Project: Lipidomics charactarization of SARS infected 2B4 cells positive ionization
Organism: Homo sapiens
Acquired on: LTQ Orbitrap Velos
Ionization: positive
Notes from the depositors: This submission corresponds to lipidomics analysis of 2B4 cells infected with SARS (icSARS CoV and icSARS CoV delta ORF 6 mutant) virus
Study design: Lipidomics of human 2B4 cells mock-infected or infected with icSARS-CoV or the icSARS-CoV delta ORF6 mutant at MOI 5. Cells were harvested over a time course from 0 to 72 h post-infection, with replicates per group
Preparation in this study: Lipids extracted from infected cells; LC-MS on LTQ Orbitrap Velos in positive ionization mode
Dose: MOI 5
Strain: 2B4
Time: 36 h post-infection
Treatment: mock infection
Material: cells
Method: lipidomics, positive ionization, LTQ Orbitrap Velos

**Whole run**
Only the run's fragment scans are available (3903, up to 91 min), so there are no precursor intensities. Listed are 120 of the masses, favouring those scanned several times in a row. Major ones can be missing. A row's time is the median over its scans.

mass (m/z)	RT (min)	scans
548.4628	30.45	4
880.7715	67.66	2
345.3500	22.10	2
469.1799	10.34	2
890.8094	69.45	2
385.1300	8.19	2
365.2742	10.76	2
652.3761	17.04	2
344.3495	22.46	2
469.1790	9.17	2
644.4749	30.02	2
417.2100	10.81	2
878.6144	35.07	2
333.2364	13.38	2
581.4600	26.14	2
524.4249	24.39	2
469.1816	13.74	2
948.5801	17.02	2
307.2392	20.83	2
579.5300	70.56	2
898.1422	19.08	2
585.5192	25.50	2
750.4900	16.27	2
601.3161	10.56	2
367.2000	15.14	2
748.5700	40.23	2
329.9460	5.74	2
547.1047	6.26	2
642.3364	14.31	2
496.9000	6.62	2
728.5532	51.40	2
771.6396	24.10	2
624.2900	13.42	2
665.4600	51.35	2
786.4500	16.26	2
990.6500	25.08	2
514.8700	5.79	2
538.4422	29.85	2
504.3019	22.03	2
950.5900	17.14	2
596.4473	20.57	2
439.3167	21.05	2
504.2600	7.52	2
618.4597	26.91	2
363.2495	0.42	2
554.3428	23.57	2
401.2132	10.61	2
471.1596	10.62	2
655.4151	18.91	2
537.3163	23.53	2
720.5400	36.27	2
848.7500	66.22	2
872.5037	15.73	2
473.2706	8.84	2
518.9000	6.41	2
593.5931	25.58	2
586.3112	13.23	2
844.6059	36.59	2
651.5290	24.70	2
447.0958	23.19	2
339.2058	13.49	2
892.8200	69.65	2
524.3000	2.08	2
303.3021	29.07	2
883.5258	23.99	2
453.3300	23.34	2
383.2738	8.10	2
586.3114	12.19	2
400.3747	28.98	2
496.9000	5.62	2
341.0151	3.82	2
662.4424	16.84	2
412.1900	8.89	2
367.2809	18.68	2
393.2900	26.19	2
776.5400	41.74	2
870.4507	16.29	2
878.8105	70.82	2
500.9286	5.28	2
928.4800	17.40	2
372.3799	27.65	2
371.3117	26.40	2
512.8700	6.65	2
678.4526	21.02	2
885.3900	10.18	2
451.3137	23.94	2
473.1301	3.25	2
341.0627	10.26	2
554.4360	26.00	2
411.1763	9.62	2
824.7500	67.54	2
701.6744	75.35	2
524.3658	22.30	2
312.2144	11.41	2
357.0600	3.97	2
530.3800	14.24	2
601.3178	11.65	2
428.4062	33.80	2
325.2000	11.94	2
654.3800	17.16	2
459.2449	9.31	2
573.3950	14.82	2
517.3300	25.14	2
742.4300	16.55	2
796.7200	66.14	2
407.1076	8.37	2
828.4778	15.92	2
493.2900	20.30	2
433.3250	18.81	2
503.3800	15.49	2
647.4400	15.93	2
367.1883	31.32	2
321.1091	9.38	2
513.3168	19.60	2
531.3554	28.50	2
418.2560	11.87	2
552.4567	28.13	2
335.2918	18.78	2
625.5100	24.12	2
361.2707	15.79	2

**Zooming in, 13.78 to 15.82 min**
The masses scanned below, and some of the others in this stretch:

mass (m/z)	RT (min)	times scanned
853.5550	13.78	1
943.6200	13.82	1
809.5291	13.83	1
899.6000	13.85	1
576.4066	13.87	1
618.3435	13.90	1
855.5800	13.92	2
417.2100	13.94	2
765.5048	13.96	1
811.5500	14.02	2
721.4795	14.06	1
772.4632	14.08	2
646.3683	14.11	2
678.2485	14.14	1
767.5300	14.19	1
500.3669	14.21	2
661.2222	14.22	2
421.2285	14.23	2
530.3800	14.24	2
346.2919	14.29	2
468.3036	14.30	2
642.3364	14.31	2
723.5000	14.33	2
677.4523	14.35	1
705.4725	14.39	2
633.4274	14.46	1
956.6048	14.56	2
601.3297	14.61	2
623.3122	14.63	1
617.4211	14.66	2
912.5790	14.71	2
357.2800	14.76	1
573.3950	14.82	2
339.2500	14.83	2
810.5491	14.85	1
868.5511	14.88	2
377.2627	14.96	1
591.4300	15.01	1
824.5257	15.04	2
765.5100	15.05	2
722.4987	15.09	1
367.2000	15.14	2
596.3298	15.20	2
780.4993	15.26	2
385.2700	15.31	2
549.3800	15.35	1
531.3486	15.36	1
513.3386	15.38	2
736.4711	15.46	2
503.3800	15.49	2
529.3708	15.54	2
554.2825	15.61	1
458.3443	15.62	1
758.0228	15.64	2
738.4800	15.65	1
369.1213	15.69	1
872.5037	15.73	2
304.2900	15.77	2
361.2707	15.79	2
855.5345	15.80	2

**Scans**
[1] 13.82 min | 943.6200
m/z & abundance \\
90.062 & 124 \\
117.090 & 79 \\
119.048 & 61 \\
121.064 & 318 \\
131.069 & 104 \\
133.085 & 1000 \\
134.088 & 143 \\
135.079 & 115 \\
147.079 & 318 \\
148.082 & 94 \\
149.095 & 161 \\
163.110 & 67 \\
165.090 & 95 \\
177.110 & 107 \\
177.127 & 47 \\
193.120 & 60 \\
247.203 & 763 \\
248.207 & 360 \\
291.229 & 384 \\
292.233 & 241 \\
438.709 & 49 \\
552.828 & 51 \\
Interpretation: By mass alone: 165.090 C10H13O2+, 149.095 C10H13O+, 135.079 C9H11O+, 133.085 C6H13O3+, 131.069 C6H11O3+, 121.064 C8H9O+, 117.090 C6H13O2+. Possible markers: 133.085 (polyethylene glycol unit).

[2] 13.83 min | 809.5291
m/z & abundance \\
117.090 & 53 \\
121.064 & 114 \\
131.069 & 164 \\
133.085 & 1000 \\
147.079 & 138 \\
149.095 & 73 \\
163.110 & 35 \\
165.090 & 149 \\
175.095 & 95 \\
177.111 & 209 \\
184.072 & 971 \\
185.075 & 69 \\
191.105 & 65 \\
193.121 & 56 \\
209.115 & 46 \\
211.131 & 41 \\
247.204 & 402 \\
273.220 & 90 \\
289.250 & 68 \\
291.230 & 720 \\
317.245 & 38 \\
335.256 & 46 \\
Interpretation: By mass alone: 149.095 C10H13O+, 133.085 C6H13O3+, 131.069 C6H11O3+, 121.064 C8H9O+, 117.090 C6H13O2+. Possible markers: 133.085 (polyethylene glycol unit).

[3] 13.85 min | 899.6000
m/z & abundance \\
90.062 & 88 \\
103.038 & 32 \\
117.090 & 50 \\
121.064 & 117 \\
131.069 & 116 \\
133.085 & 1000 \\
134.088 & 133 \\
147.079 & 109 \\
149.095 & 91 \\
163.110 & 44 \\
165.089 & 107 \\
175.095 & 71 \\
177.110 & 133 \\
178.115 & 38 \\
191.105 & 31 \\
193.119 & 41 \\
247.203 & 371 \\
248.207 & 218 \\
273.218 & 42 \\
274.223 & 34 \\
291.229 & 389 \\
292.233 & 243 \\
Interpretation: By mass alone: 149.095 C10H13O+, 133.085 C6H13O3+, 131.069 C6H11O3+, 121.064 C8H9O+. Possible markers: 133.085 (polyethylene glycol unit).

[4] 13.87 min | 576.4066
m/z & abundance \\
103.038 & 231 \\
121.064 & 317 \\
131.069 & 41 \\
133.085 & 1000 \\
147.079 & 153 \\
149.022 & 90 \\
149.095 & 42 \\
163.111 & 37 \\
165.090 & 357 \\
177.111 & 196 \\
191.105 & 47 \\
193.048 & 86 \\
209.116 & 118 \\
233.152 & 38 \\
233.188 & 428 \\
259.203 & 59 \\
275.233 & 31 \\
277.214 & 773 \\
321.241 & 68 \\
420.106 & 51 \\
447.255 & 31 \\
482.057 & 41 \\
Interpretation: Tentatively Anapoe-X-114, CC(C)(C)CC(C)(C)c1ccc(OCCOCCOCCOCCOCCOCCOCCOCCO)cc1 (C30H54O9, [M+NH4]+). (p = 0.59). Likely class: Benzene and substituted derivatives.
Peak assignments: 103.038 = C4H7O3+; 121.064 = C8H9O+; 131.069 = C6H11O3+; 133.085 = C6H13O3+; 147.079 = C10H11O+; 149.022 = C8H5O3+; 149.095 = C10H13O+; 165.090 = C10H13O2+; 177.111 = C8H17O4+; 191.105 = C12H15O2+; 193.048 = C10H9O4+; 209.116 = C12H17O3+; 233.188 = C16H25O+; 259.203 = C18H27O+; 277.214 = C18H29O2+
Ranked candidates for C30H54O9 [M+NH4]+: Anapoe-X-114, CC(C)(C)CC(C)(C)c1ccc(OCCOCCOCCOCCOCCOCCOCCOCCO)cc1: 0.59; other: 0.41

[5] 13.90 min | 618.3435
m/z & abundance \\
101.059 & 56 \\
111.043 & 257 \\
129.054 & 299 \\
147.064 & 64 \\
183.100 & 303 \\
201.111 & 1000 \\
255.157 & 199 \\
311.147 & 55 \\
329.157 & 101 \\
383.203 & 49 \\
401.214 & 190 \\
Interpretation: [M+NH4]+ of C30H48O12: (AA-BD)3 cyclic, O=C1CCCCC(=O)OCCCCOC(=O)CCCCC(=O)OCCCCOC(=O)CCCCC(=O)OCCCCO1, or an isomer much like it. (p = 0.93). Likely class: Carboxylic acids and derivatives.
Peak assignments: 101.059 = C5H9O2+; 111.043 = C6H7O2+; 129.054 = C6H9O3+; 147.064 = C6H11O4+; 183.100 = C10H15O3+; 201.111 = C10H17O4+; 255.157 = C14H23O4+; 311.147 = C16H23O6+; 329.157 = C16H25O7+; 383.203 = C20H31O7+; 401.214 = C20H33O8+
Ranked candidates for C30H48O12 [M+NH4]+: (AA-BD)3 cyclic, O=C1CCCCC(=O)OCCCCOC(=O)CCCCC(=O)OCCCCOC(=O)CCCCC(=O)OCCCCO1: 0.41; other: 0.59

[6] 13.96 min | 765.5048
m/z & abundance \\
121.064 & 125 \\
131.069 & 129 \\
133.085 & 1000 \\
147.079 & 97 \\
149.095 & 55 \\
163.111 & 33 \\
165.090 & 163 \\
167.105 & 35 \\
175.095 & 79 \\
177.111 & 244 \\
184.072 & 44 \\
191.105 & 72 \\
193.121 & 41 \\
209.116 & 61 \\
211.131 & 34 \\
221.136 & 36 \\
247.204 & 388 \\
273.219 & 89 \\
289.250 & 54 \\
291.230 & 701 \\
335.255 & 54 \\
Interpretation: Ion formula probably C38H73N2O13+. (p = 0.56).
Peak assignments: 121.064 = C8H9O+; 131.069 = C6H11O3+; 133.085 = C6H13O3+; 147.079 = C10H11O+; 149.095 = C10H13O+; 165.090 = C10H13O2+; 175.095 = C8H15O4+; 177.111 = C8H17O4+; 191.105 = C12H15O2+; 193.121 = C12H17O2+; 209.116 = C12H17O3+; 247.204 = C17H27O+; 273.219 = C19H29O+; 289.250 = C20H33O+; 291.230 = C19H31O2+; 335.255 = C21H35O3+

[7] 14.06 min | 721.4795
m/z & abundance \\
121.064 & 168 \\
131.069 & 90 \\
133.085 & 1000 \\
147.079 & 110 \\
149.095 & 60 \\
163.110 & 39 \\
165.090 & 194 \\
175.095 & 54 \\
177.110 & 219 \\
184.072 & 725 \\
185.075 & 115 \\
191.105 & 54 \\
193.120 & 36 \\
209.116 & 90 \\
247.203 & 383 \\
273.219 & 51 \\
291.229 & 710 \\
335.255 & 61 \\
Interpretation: By mass alone: 149.095 C10H13O+, 133.085 C6H13O3+, 131.069 C6H11O3+, 121.064 C8H9O+. Possible markers: 133.085 (polyethylene glycol unit).

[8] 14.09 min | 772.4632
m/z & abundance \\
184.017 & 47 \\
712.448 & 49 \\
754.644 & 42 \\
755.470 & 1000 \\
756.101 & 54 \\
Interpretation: Composition C36H70NO16+; not identified further. This scan alone may not settle the call.

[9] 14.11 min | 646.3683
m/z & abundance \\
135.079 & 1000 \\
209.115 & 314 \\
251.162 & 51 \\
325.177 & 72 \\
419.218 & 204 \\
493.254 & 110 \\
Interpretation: C39H52NO7+; most likely C39H48O7 as [M+NH4]+. No structure assigned. (p = 0.95). Likely class: Benzene and substituted derivatives.
Peak assignments: 135.079 = C9H11O+; 209.115 = C12H17O3+; 251.162 = C15H23O3+; 325.177 = C21H25O3+; 419.218 = C27H31O4+; 493.254 = C30H37O6+
Ranked candidates for C39H48O7 [M+NH4]+: CC(C)OCC(O)COc1ccc(C(C)(C)c2ccc(OCC(O)COc3ccc(C(C)(C)c4ccc(O)cc4)cc3)cc2)cc1 (in silico): 0.14; CC(C)Oc1ccc(C(C)(C)c2ccc(OCC(O)COc3ccc(C(C)(C)c4ccc(OCC(O)CO)cc4)cc3)cc2)cc1 (in silico): 0.04; other: 0.82

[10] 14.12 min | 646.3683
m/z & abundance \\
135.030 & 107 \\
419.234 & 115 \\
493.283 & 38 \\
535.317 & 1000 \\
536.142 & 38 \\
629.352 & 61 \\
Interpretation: C39H52NO7+; most likely C39H48O7 as [M+NH4]+. No structure assigned. (p = 0.89). Likely class: Benzene and substituted derivatives. This scan alone may not settle the call.
Peak assignments: 535.317 = C37H43O3+
Ranked candidates for C39H48O7 [M+NH4]+: CC(C)OCC(O)COc1ccc(C(C)(C)c2ccc(OCC(O)COc3ccc(C(C)(C)c4ccc(O)cc4)cc3)cc2)cc1 (in silico): 0.11; CC(C)Oc1ccc(C(C)(C)c2ccc(OCC(O)COc3ccc(C(C)(C)c4ccc(OCC(O)CO)cc4)cc3)cc2)cc1 (in silico): 0.03; other: 0.86

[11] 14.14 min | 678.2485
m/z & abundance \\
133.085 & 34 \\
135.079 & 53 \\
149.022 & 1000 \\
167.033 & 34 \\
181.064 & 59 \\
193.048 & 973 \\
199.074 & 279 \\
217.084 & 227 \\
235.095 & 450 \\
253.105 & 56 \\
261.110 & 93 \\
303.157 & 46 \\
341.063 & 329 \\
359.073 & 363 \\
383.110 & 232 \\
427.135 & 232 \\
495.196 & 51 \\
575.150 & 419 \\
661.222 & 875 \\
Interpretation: C36H40NO12+; most likely C36H36O12 as [M+NH4]+. No structure assigned. (p = 0.71).
Peak assignments: 135.079 = C9H11O+; 149.022 = C8H5O3+; 181.064 = C13H9O+; 193.048 = C10H9O4+; 199.074 = C13H11O2+; 217.084 = C13H13O3+; 235.095 = C13H15O4+; 253.105 = C13H17O5+; 261.110 = C15H17O4+; 303.157 = C18H23O4+; 341.063 = C18H13O7+; 359.073 = C18H15O8+; 383.110 = C21H19O7+; 427.135 = C23H23O8+; 495.196 = C28H31O8+; 575.150 = C31H27O11+; 661.222 = C36H37O12+ loss of NH3
Ranked candidates for C36H36O12 [M+NH4]+: CC1(C)COC(=O)c2ccc(cc2)C(=O)OCCOC(=O)c2ccc(cc2)C(=O)OCC(C)(C)COC(=O)c2ccc(cc2)C(=O)OC1 (in silico): 0.06; CC1(C)COC(=O)c2cccc(c2)C(=O)OCCOC(=O)c2cccc(c2)C(=O)OCC(C)(C)COC(=O)c2cccc(c2)C(=O)OC1 (in silico): 0.05; other: 0.89

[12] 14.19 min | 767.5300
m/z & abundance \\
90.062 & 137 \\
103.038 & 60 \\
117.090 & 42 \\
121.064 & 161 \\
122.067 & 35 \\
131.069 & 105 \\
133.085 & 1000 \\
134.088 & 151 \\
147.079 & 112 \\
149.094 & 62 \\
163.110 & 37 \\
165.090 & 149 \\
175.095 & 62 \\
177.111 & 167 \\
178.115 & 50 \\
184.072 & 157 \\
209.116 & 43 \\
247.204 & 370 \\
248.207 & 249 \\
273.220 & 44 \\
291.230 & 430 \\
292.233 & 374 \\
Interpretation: By mass alone: 133.085 C6H13O3+, 131.069 C6H11O3+, 121.064 C8H9O+, 103.038 C4H7O3+. Possible markers: 133.085 (polyethylene glycol unit).

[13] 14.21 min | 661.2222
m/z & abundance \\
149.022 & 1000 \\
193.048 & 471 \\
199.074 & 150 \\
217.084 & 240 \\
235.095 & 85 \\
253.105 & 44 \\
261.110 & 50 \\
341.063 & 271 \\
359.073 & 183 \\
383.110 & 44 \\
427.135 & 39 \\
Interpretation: Comes out with scan 11, and together they fit one molecule, C36H36O12, as [M+NH4]+ there and [M+H]+ here. That would make the ion C36H37O12+.
Peak assignments: 149.022 = C8H5O3+; 193.048 = C10H9O4+; 199.074 = C13H11O2+; 217.084 = C13H13O3+; 235.095 = C13H15O4+; 253.105 = C13H17O5+; 261.110 = C15H17O4+; 341.063 = C18H13O7+; 359.073 = C18H15O8+; 383.110 = C21H19O7+
Ranked candidates for C36H36O12 [M+H]+: CC1(C)COC(=O)c2ccccc2C(=O)OCCOC(=O)c2ccccc2C(=O)OCC(C)(C)COC(=O)c2ccccc2C(=O)OC1 (in silico): 0.15; other: 0.85

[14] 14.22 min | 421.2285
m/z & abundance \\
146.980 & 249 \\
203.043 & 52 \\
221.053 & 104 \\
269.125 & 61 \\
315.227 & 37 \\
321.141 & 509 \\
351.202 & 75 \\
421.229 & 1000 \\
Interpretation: C18H39NaO7P+; most likely C18H39O7P as [M+Na]+. No structure assigned. (p = 0.98). Likely class: Organic phosphoric acids and derivatives.
Peak assignments: 146.980 = C2H5NaO4P+; 203.043 = C6H13NaO4P+; 221.053 = C6H15NaO5P+; 321.141 = C12H27NaO6P+; 421.229 = C18H39NaO7P+ (precursor)
Ranked candidates for C18H39O7P [M+Na]+: Tri(butoxyethyl)phosphate, CCCCOCCOP(=O)(OCCOCCCC)OCCOCCCC: 0.17; other: 0.83

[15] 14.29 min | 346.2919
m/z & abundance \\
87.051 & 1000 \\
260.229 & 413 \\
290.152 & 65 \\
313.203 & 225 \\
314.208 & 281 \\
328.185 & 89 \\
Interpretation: Ion formula probably C19H40NO4+. This scan alone may not settle the call. Much of the strong signal is not assigned to this ion.

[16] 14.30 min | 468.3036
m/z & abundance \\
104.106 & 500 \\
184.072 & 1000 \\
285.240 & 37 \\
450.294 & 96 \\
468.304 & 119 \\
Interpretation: LPC 14:0, C22H46NO7P, [M+H]+; lysophosphatidylcholine by its class-specific fragments.
Peak assignments: 104.106 = C5H14NO+; 184.072 = C5H15NO4P+; 450.294 = C22H45NO6P+ loss of H2O; 468.304 = C22H47NO7P+ (precursor)

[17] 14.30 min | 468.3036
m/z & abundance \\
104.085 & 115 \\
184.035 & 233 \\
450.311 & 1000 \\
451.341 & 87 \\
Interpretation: Composition C22H47NO7P+; not identified further. This scan alone may not settle the call. Much of the strong signal is not assigned to this ion.

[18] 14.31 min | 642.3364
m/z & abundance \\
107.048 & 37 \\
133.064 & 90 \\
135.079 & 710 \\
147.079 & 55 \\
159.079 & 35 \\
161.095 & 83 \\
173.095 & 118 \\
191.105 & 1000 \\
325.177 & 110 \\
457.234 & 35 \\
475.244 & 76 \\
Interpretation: Likely CC(C)(c1ccc(OCC(O)COc2ccc(C(C)(C)c3ccc(OCC4CO4)cc3)cc2)cc1)c1ccc(OCC2CO2)cc1 (C39H44O7, [M+NH4]+). (p = 0.70). Likely class: Benzene and substituted derivatives.
Peak assignments: 133.064 = C9H9O+; 135.079 = C9H11O+; 147.079 = C10H11O+; 161.095 = C11H13O+; 173.095 = C12H13O+; 191.105 = C12H15O2+ (piece *C(C)(C)c1ccc(OCC2CO2)cc1); 325.177 = C21H25O3+; 475.244 = C30H35O5+
Ranked candidates for C39H44O7 [M+NH4]+: CC(C)(c1ccc(OCC(O)COc2ccc(C(C)(C)c3ccc(OCC4CO4)cc3)cc2)cc1)c1ccc(OCC2CO2)cc1: 0.70; other: 0.30

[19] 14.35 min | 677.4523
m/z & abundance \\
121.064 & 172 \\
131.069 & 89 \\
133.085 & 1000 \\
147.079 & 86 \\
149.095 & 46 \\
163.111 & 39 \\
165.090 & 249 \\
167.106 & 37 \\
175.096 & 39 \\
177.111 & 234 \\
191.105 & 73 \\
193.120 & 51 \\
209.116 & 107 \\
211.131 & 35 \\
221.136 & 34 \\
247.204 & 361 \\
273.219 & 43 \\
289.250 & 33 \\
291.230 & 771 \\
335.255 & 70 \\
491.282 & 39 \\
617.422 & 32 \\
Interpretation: Tentative formulas, best first: C46H61O4+ 0.10; C37H66NaO9+ 0.08. By mass alone: 133.085 C6H13O3+, 131.069 C6H11O3+, 121.064 C8H9O+. Possible markers: 133.085 (polyethylene glycol unit).

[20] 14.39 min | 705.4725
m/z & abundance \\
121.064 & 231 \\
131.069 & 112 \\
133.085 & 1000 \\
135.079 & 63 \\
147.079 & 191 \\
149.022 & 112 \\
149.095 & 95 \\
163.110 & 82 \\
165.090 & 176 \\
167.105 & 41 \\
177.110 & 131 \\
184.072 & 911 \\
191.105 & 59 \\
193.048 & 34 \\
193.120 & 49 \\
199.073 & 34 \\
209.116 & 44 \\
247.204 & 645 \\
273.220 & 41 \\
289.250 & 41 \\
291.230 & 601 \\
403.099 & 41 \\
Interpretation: By mass alone: 163.110 C11H15O+, 149.095 C10H13O+, 135.079 C9H11O+, 133.085 C6H13O3+, 131.069 C6H11O3+, 121.064 C8H9O+. Possible markers: 133.085 (polyethylene glycol unit).

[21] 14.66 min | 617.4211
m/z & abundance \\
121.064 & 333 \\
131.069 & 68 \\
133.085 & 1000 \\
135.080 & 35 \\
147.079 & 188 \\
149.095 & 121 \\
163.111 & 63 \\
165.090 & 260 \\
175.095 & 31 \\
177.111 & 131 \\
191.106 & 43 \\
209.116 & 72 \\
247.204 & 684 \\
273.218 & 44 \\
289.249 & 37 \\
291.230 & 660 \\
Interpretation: Formula C33H60O10, ion [M+H]+. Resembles Nonoxynol-9 (C(COCCOCCOCCOCCOCCOCCOCCOc1ccc(CCCCCCCCC)cc1)OCCO) but not peak for peak; possibly an isomer. (Benzenoids / Phenol ethers).
Peak assignments: 121.064 = C8H9O+; 133.085 = C6H13O3+; 147.079 = C10H11O+; 149.095 = C10H13O+; 165.090 = C10H13O2+; 177.111 = C8H17O4+; 247.204 = C17H27O+; 291.230 = C19H31O2+

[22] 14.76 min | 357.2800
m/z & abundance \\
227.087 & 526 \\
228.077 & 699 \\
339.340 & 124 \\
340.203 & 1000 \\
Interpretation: Ion formula probably C20H38NO4+. What was isolated is the M+1 isotope of that ion.

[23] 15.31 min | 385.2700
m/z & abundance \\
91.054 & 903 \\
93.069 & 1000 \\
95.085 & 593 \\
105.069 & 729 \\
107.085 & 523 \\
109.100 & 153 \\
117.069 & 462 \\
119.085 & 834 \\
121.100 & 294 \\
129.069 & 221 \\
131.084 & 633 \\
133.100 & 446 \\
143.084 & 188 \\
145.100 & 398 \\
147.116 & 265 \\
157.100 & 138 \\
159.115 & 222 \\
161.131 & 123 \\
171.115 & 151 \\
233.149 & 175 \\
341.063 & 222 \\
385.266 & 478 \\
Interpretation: Composition C25H37O3+; not identified further. (p = 1.00).
Peak assignments: 91.054 = C7H7+; 93.069 = C7H9+; 95.085 = C7H11+; 105.069 = C8H9+; 107.085 = C8H11+; 109.100 = C8H13+; 117.069 = C9H9+; 119.085 = C9H11+; 121.100 = C9H13+; 129.069 = C10H9+; 131.084 = C10H11+; 133.100 = C10H13+; 143.084 = C11H11+; 145.100 = C11H13+; 147.116 = C11H15+; 157.100 = C12H13+; 159.115 = C12H15+; 161.131 = C12H17+; 171.115 = C13H15+

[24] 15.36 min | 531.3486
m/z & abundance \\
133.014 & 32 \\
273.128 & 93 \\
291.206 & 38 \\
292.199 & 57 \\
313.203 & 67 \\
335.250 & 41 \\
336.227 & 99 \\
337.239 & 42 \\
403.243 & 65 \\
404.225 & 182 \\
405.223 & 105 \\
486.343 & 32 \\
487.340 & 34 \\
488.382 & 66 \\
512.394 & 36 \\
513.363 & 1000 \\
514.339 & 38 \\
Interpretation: Ion formula probably C28H51O9+. Another ion of the same compound would help confirm this. Much of the strong signal is not assigned to this ion.

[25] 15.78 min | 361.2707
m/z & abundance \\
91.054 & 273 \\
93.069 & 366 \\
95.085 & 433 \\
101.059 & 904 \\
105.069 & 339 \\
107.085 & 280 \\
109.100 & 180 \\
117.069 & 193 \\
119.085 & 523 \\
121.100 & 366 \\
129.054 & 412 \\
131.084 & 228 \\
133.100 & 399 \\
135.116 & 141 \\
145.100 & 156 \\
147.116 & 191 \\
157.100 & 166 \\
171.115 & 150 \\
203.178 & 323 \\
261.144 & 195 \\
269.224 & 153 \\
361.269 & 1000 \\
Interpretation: Composition C23H37O3+; not identified further. (p = 1.00).
Peak assignments: 91.054 = C7H7+; 93.069 = C7H9+; 95.085 = C7H11+; 101.059 = C5H9O2+; 105.069 = C8H9+; 107.085 = C8H11+; 109.100 = C8H13+; 117.069 = C9H9+; 119.085 = C9H11+; 121.100 = C9H13+; 129.054 = C6H9O3+; 131.084 = C10H11+; 133.100 = C10H13+; 135.116 = C10H15+; 145.100 = C11H13+; 147.116 = C11H15+; 157.100 = C12H13+; 171.115 = C13H15+; 203.178 = C15H23+; 269.224 = C20H29+ loss of C3H8O3; 361.269 = C23H37O3+ (precursor)

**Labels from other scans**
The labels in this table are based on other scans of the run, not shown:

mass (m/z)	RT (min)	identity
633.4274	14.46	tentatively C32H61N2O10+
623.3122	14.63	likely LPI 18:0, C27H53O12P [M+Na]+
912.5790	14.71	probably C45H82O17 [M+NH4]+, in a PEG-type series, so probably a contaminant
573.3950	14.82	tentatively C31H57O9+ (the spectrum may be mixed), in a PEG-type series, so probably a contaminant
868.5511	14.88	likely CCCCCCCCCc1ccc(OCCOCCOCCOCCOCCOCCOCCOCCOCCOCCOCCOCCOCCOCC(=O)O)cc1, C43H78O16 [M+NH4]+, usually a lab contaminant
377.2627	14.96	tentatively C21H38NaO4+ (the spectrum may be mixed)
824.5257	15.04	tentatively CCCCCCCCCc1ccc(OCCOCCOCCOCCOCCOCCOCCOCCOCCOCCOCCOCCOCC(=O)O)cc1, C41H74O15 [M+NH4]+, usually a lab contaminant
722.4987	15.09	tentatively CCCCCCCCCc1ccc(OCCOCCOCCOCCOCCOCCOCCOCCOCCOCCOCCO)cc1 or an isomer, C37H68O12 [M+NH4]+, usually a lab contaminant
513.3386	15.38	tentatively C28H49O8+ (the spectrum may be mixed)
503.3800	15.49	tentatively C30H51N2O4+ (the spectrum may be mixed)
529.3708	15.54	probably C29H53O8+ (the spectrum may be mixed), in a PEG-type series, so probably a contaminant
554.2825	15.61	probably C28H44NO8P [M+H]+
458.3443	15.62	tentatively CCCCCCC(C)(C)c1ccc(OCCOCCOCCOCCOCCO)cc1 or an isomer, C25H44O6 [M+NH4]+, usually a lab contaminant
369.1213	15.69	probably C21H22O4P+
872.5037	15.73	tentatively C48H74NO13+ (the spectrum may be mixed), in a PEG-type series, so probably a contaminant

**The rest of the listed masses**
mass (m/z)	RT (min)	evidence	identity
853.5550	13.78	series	probably a PEG-type polymer or detergent, one of a series 44.026 Da apart in neutral mass
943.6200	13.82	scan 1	not assigned
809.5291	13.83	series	probably a PEG-type polymer or detergent, one of a series 44.026 Da apart in neutral mass
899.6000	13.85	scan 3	not assigned
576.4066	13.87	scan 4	tentatively Anapoe-X-114, C30H54O9 [M+NH4]+, usually a lab contaminant
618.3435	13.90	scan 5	(AA-BD)3 cyclic or an isomer, C30H48O12 [M+NH4]+, usually a lab contaminant
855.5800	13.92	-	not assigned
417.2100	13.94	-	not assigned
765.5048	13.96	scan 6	tentatively C38H73N2O13+
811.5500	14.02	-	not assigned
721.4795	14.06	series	probably a PEG-type polymer or detergent, one of a series 44.026 Da apart in neutral mass
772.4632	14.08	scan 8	probably C36H70NO16+
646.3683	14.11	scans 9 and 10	probably C39H48O7 [M+NH4]+
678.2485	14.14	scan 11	probably C36H36O12 [M+NH4]+
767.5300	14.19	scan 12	not assigned
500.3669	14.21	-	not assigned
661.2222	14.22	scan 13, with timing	probably [M+H]+ of the molecule that gives 678.2485 (C36H36O12)
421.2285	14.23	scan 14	probably C18H39O7P [M+Na]+
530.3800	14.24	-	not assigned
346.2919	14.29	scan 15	tentatively C19H40NO4+ (the spectrum may be mixed)
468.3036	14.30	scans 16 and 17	LPC 14:0, C22H46NO7P [M+H]+
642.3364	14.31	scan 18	likely CC(C)(c1ccc(OCC(O)COc2ccc(C(C)(C)c3ccc(OCC4CO4)cc3)cc2)cc1)c1ccc(OCC2CO2)cc1, C39H44O7 [M+NH4]+, usually a lab contaminant
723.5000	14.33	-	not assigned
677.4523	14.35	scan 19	not assigned
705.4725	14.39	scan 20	not assigned
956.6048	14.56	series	probably a PEG-type polymer or detergent, one of a series 44.026 Da apart in neutral mass
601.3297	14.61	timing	probably [M+H]+ of the molecule that gives 623.3122 (likely LPI 18:0)
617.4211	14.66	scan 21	tentatively Nonoxynol-9 or an isomer, C33H60O10 [M+H]+, usually a lab contaminant
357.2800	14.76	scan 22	perhaps an isotope peak of C20H38NO4+
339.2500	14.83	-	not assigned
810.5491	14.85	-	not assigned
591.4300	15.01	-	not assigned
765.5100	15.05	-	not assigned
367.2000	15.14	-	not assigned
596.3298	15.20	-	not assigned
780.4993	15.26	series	probably a PEG-type polymer or detergent, one of a series 44.026 Da apart in neutral mass
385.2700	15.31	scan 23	C25H37O3+
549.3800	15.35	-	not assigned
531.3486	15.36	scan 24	tentatively C28H51O9+ (the spectrum may be mixed)
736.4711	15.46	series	probably a PEG-type polymer or detergent, one of a series 44.026 Da apart in neutral mass
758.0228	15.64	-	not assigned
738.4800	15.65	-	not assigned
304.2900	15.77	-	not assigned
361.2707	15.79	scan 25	C23H37O3+
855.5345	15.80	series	probably a PEG-type polymer or detergent, one of a series 44.026 Da apart in neutral mass

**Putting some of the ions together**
- At 14.14 min, 2 masses probably come from one molecule, C36H36O12: 678.2485 [M+NH4]+ and 661.2222 [M+H]+.
- At 14.63 min, 2 masses probably come from one molecule, likely LPI 18:0 (C27H53O12P): 623.3122 [M+Na]+ and 601.3297 [M+H]+.